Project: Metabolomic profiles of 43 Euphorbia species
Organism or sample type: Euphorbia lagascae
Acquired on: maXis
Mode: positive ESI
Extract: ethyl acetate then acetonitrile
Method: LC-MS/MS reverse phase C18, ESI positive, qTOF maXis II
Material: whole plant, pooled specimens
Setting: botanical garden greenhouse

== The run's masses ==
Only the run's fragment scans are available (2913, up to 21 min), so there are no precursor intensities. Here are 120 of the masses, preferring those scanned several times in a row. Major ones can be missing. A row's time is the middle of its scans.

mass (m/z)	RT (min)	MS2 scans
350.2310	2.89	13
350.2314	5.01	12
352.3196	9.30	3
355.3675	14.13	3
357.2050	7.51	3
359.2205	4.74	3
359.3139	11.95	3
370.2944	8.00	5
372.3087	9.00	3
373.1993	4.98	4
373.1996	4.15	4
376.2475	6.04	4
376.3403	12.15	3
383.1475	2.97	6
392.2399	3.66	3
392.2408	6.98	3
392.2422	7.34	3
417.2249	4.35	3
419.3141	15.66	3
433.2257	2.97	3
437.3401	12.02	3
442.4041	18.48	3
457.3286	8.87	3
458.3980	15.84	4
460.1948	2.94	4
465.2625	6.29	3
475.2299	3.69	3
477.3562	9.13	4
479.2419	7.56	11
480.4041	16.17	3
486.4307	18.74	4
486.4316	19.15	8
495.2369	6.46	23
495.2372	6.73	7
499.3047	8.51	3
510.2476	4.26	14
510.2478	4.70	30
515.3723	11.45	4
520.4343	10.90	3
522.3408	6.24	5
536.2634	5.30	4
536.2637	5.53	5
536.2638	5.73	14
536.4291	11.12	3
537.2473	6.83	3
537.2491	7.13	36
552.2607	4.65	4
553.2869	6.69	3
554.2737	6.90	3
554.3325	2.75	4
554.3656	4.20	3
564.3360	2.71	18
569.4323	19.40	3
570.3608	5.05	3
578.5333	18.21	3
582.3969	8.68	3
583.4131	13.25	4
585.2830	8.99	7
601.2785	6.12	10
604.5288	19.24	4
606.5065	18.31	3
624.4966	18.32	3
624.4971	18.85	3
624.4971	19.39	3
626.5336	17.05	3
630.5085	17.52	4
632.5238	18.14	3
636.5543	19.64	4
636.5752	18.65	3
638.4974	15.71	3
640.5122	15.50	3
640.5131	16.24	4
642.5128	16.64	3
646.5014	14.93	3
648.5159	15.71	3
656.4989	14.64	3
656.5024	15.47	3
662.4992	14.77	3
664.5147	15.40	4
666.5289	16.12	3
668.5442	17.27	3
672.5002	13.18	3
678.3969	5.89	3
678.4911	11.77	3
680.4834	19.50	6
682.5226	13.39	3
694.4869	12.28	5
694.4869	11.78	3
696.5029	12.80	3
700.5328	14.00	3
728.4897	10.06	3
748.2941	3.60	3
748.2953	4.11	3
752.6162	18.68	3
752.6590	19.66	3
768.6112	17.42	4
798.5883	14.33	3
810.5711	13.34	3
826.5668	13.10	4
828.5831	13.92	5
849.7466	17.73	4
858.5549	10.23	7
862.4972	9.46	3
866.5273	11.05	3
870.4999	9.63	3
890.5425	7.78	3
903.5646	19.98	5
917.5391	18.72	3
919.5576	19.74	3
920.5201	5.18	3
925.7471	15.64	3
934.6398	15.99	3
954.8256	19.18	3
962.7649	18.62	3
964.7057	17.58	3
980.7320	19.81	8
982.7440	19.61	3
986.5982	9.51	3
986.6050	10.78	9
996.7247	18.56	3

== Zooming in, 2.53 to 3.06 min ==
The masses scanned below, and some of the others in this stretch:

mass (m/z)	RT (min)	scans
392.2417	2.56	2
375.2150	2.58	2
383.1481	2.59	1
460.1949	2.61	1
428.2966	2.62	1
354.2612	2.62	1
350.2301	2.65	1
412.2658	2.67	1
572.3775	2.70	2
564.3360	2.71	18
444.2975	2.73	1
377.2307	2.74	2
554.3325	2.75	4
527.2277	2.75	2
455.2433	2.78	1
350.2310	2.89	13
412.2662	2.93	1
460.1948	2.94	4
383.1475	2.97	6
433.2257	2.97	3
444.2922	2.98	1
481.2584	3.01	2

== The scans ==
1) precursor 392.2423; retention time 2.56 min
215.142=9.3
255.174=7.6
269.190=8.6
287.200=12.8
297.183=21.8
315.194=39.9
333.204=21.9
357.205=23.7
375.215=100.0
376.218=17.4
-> C22H34NO5+; most likely C22H30O5 as [M+NH4]+. No structure assigned.
Peak formulas, by exact mass:
  375.215: C22H31O5+ (loss of NH3)
  357.205: C22H29O4+ (loss of H2O + NH3)
  333.204: C20H29O4+ (loss of C2H5NO)
  315.194: C20H27O3+ (loss of C2H7NO2)
  297.183: C20H25O2+
  215.142: C15H19O+

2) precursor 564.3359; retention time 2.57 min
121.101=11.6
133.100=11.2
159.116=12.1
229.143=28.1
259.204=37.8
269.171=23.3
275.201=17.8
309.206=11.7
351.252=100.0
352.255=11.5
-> C27H50NO11+; most likely C27H46O11 as [M+NH4]+. No structure assigned.
Peak formulas, by exact mass:
  351.252: C21H35O4+
  309.206: C21H27NO+•
  269.171: C15H25O4+
  259.204: C18H27O+
  229.143: C12H21O4+
  159.116: C12H15+

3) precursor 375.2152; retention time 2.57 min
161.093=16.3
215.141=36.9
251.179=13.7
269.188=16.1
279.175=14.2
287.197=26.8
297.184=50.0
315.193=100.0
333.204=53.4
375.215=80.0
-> Comes out with scan 1, and together they fit one molecule, C22H30O5, as [M+NH4]+ there and [M+H]+ here. So this ion is probably C22H31O5+.
Peak formulas, by exact mass:
  375.215: precursor
  333.204: C20H29O4+ (loss of C2H2O)
  315.193: C20H27O3+ (loss of C2H4O2)
  297.184: C20H25O2+ (loss of C2H6O3)
  287.197: C19H27O2+ (loss of C3H4O3)
  269.188: C19H25O+
  215.141: C15H19O+

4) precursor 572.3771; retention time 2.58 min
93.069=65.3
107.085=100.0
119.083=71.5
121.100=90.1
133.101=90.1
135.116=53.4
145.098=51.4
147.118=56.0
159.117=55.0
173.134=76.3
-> Fragments with one fitting formula: 107.085 C8H11+, 93.069 C7H9+. No formula scored well. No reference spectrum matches.

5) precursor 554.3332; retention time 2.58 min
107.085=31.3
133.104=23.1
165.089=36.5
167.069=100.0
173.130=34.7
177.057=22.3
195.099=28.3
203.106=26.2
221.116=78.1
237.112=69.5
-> Best ion formula, uncertain: C29H48NO9+.
Peak formulas, by exact mass:
  237.112: C16H15NO+•
  221.116: C13H17O3+
  203.106: C13H15O2+
  177.057: C13H7N+•
  173.130: C13H17+
  167.069: C9H11O3+
  107.085: C8H11+

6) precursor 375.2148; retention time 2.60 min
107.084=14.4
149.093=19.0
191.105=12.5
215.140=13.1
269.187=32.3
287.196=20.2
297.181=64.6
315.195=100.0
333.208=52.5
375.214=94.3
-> Appears at about the same time as scan 1, and the two masses fit one molecule, C22H30O5, as [M+NH4]+ there and [M+H]+ here. The ion is then C22H31O5+.

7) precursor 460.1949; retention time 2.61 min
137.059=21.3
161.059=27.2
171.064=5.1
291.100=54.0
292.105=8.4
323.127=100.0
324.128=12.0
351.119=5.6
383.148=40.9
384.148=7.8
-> Tentatively Dimeric coniferyl acetate, COc1cc(C2Oc3c(OC)cc(C=CCOC(C)=O)cc3C2COC(C)=O)ccc1O (C24H26O8, [M+NH4]+).
Possible structures for C24H26O8 [M+NH4]+ (probability):
  Dimeric coniferyl acetate, COc1cc(C2Oc3c(OC)cc(C=CCOC(C)=O)cc3C2COC(C)=O)ccc1O 0.57
  none of these 0.43
Peak formulas, by exact mass:
  383.148: C22H23O6+ (loss of C2H7NO2)
  351.119: C21H19O5+
  323.127: C20H19O4+
  171.064: C8H11O4+
  161.059: C10H9O2+
  137.059: C8H9O2+

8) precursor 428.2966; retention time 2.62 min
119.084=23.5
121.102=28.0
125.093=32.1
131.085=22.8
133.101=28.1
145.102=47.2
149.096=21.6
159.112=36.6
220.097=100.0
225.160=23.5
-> Fragments with one fitting formula: 131.085 C10H11+, 119.084 C9H11+. No formula scored well. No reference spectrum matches.

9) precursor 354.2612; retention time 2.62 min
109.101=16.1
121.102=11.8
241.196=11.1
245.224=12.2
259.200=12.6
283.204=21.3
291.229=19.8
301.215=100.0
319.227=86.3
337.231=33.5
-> Ion formula C20H36NO4+; adduct and structure open.

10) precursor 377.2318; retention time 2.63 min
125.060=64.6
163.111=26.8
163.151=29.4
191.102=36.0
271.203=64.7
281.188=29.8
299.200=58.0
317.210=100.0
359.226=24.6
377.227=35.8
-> C22H33O5+; most likely C22H32O5 as [M+H]+. No structure assigned.

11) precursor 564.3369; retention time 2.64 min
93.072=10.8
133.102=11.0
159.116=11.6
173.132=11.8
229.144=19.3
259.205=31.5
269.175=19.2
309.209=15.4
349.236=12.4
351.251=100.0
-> C27H50NO11+; most likely C27H46O11 as [M+NH4]+. No structure assigned.
Peak formulas, by exact mass:
  351.251: C21H35O4+
  269.175: C18H23NO+•
  229.144: C15H19NO+•
  173.132: C13H17+
  159.116: C12H15+

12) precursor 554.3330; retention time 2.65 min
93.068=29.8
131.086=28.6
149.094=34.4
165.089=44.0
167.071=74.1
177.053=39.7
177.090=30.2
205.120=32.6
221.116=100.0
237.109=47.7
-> No formula scored well. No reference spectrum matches.

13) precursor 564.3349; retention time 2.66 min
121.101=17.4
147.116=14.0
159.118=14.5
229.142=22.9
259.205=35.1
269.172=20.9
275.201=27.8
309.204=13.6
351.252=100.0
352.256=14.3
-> Ion formula C27H50NO11+; adduct and structure open.
Peak formulas, by exact mass:
  309.204: C18H29O4+
  269.172: C15H25O4+
  229.142: C12H21O4+

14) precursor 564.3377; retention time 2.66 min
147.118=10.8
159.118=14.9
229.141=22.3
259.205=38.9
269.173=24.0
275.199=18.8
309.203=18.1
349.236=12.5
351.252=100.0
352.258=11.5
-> C27H50NO11+; most likely C27H46O11 as [M+NH4]+. No structure assigned.
Peak formulas, by exact mass:
  352.258: C21H36O4+•
  351.252: C21H35O4+
  309.203: C18H29O4+
  275.199: C18H27O2+
  269.173: C15H25O4+
  259.205: C18H27O+
  229.141: C12H21O4+

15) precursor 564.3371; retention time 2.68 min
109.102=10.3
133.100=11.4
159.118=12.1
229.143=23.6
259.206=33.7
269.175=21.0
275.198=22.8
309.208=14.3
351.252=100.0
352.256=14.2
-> Ion formula C27H50NO11+; adduct and structure open.
Peak formulas, by exact mass:
  351.252: C21H35O4+
  309.208: C21H27NO+•
  275.198: C18H27O2+
  269.175: C18H23NO+•
  229.143: C15H19NO+•

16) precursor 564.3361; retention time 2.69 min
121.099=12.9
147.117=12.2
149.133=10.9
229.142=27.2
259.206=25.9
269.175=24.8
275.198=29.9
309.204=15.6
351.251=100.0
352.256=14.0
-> No formula scored well. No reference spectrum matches.

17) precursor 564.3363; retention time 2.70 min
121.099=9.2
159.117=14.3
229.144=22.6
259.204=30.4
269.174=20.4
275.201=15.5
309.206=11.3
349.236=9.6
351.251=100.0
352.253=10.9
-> Ion formula C27H50NO11+; adduct and structure open.
Peak formulas, by exact mass:
  351.251: C21H35O4+
  309.206: C21H27NO+•
  269.174: C18H23NO+•
  259.204: C18H27O+
  229.144: C15H19NO+•

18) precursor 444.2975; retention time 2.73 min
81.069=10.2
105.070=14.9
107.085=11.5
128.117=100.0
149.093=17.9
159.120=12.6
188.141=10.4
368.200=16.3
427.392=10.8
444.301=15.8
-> Fragments with one fitting formula: 107.085 C8H11+, 105.070 C8H9+, 81.069 C6H9+. No formula scored well. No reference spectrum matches.

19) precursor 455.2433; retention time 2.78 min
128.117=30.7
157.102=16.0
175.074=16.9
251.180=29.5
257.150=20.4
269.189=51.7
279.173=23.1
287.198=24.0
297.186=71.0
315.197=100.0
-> No formula scored well. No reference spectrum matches.

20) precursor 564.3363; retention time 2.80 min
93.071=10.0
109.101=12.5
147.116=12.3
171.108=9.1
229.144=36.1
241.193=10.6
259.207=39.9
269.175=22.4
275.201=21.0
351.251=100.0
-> No formula scored well. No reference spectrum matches.

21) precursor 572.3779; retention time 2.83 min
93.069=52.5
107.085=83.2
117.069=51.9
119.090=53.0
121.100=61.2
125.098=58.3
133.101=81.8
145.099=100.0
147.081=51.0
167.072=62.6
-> Ion formula C30H54NO9+; adduct and structure open.
Peak formulas, by exact mass:
  167.072: C12H9N+•
  145.099: C11H13+
  117.069: C9H9+
  107.085: C8H11+
  93.069: C7H9+

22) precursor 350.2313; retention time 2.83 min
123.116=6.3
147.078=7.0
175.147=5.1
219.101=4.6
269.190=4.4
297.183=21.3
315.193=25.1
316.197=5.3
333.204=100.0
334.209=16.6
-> C20H32NO4+; most likely C20H28O4 as [M+NH4]+. No structure assigned.
Peak formulas, by exact mass:
  333.204: C20H29O4+ (loss of NH3)
  315.193: C20H27O3+ (loss of H2O + NH3)
  297.183: C20H25O2+ (loss of 2 H2O + NH3)
  175.147: C13H19+
  123.116: C9H15+

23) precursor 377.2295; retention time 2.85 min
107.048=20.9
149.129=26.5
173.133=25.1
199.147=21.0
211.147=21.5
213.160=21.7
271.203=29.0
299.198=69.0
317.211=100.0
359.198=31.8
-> No formula scored well. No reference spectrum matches.

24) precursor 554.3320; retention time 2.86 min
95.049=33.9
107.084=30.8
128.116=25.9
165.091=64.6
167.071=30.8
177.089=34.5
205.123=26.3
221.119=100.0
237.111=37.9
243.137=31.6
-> Best ion formula, uncertain: C29H48NO9+.
Peak formulas, by exact mass:
  243.137: C16H19O2+
  237.111: C13H17O4+
  221.119: C16H15N+•
  177.089: C11H13O2+
  167.071: C12H9N+•
  165.091: C10H13O2+
  107.084: C8H11+

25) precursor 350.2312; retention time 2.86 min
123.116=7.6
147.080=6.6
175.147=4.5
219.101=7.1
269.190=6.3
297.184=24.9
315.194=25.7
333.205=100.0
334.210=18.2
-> C20H32NO4+; most likely C20H28O4 as [M+NH4]+. No structure assigned.
Peak formulas, by exact mass:
  333.205: C20H29O4+ (loss of NH3)
  315.194: C20H27O3+ (loss of H2O + NH3)
  297.184: C20H25O2+ (loss of 2 H2O + NH3)
  219.101: C13H15O3+
  175.147: C13H19+
  147.080: C10H11O+
  123.116: C9H15+

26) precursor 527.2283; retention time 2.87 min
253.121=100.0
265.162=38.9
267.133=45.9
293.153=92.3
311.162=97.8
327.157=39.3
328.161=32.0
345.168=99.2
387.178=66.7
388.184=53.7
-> No formula scored well. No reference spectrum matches.

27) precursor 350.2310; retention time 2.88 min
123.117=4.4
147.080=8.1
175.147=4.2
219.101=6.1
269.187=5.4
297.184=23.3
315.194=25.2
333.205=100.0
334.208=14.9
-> C20H32NO4+; most likely C20H28O4 as [M+NH4]+. No structure assigned.
Peak formulas, by exact mass:
  333.205: C20H29O4+ (loss of NH3)
  315.194: C20H27O3+ (loss of H2O + NH3)
  269.187: C19H25O+
  175.147: C13H19+
  147.080: C10H11O+
  123.117: C9H15+

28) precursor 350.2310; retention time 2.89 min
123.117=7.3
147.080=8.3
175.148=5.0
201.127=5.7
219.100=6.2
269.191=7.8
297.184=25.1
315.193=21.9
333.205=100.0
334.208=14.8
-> C20H32NO4+; most likely C20H28O4 as [M+NH4]+. No structure assigned.
Peak formulas, by exact mass:
  333.205: C20H29O4+ (loss of NH3)
  315.193: C20H27O3+ (loss of H2O + NH3)
  297.184: C20H25O2+ (loss of 2 H2O + NH3)
  219.100: C13H15O3+
  147.080: C10H11O+

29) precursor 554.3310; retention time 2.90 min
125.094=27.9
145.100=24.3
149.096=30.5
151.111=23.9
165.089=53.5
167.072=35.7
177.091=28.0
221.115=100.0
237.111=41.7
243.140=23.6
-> Best ion formula, uncertain: C29H48NO9+.
Peak formulas, by exact mass:
  237.111: C13H17O4+
  221.115: C13H17O3+
  167.072: C12H9N+•
  165.089: C10H13O2+
  151.111: C10H15O+
  149.096: C10H13O+
  145.100: C11H13+
  125.094: C8H13O+

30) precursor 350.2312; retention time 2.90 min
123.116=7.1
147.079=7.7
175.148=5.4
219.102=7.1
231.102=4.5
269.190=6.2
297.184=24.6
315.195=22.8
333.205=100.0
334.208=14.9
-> C20H32NO4+; most likely C20H28O4 as [M+NH4]+. No structure assigned. A better scan would help confirm this.
Peak formulas, by exact mass:
  333.205: C20H29O4+ (loss of NH3)
  297.184: C20H25O2+ (loss of 2 H2O + NH3)
  147.079: C10H11O+
  123.116: C9H15+

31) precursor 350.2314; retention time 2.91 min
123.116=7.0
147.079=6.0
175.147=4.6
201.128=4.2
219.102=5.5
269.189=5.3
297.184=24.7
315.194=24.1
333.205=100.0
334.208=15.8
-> C20H32NO4+; most likely C20H28O4 as [M+NH4]+. No structure assigned.
Peak formulas, by exact mass:
  333.205: C20H29O4+ (loss of NH3)
  315.194: C20H27O3+ (loss of H2O + NH3)
  297.184: C20H25O2+ (loss of 2 H2O + NH3)
  269.189: C19H25O+
  175.147: C13H19+
  147.079: C10H11O+
  123.116: C9H15+

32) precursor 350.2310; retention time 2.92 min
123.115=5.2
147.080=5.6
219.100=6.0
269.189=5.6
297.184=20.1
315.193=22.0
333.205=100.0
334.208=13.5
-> C20H32NO4+; most likely C20H28O4 as [M+NH4]+. No structure assigned.
Peak formulas, by exact mass:
  333.205: C20H29O4+ (loss of NH3)
  315.193: C20H27O3+ (loss of H2O + NH3)
  297.184: C20H25O2+ (loss of 2 H2O + NH3)
  269.189: C19H25O+
  219.100: C13H15O3+
  147.080: C10H11O+
  123.115: C9H15+

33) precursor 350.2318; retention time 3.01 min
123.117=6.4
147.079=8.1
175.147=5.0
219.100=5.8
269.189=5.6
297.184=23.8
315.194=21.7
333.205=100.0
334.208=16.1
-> C20H32NO4+; most likely C20H28O4 as [M+NH4]+. No structure assigned.
Peak formulas, by exact mass:
  333.205: C20H29O4+ (loss of NH3)
  315.194: C20H27O3+ (loss of H2O + NH3)
  269.189: C19H25O+
  219.100: C13H15O3+
  175.147: C13H19+
  147.079: C10H11O+
  123.117: C9H15+

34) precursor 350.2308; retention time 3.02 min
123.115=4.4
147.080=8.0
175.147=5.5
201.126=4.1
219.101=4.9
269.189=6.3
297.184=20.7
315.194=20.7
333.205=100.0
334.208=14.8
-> C20H32NO4+; most likely C20H28O4 as [M+NH4]+. No structure assigned.
Peak formulas, by exact mass:
  333.205: C20H29O4+ (loss of NH3)
  315.194: C20H27O3+ (loss of H2O + NH3)
  269.189: C19H25O+
  201.126: C14H17O+
  175.147: C13H19+
  147.080: C10H11O+
  123.115: C9H15+

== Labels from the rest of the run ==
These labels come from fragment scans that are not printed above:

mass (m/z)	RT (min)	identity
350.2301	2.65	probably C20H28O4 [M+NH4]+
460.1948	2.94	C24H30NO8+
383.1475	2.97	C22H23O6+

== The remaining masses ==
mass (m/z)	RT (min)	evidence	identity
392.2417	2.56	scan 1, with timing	probably [M+NH4]+ of the molecule that gives 375.2150 (C22H30O5)
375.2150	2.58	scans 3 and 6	probably C22H30O5 [M+H]+
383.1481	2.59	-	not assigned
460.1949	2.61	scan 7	tentatively Dimeric coniferyl acetate, C24H26O8 [M+NH4]+
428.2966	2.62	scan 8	not assigned
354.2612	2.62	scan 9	probably C20H36NO4+
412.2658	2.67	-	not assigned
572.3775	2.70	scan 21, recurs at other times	C30H54NO9+ (perhaps background, or a peak's tail)
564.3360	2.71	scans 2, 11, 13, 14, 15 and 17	probably C27H46O11 [M+NH4]+
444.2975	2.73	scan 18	not assigned
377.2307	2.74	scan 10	probably C22H32O5 [M+H]+
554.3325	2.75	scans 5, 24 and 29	tentatively C29H48NO9+
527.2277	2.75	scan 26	not assigned
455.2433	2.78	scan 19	not assigned
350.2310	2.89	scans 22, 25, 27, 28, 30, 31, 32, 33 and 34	probably C20H28O4 [M+NH4]+
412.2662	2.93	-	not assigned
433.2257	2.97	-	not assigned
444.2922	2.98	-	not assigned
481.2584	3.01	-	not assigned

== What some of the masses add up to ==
- At 2.58 min, 2 masses probably come from one molecule, C22H30O5: 375.2150 [M+H]+ and 392.2417 [M+NH4]+.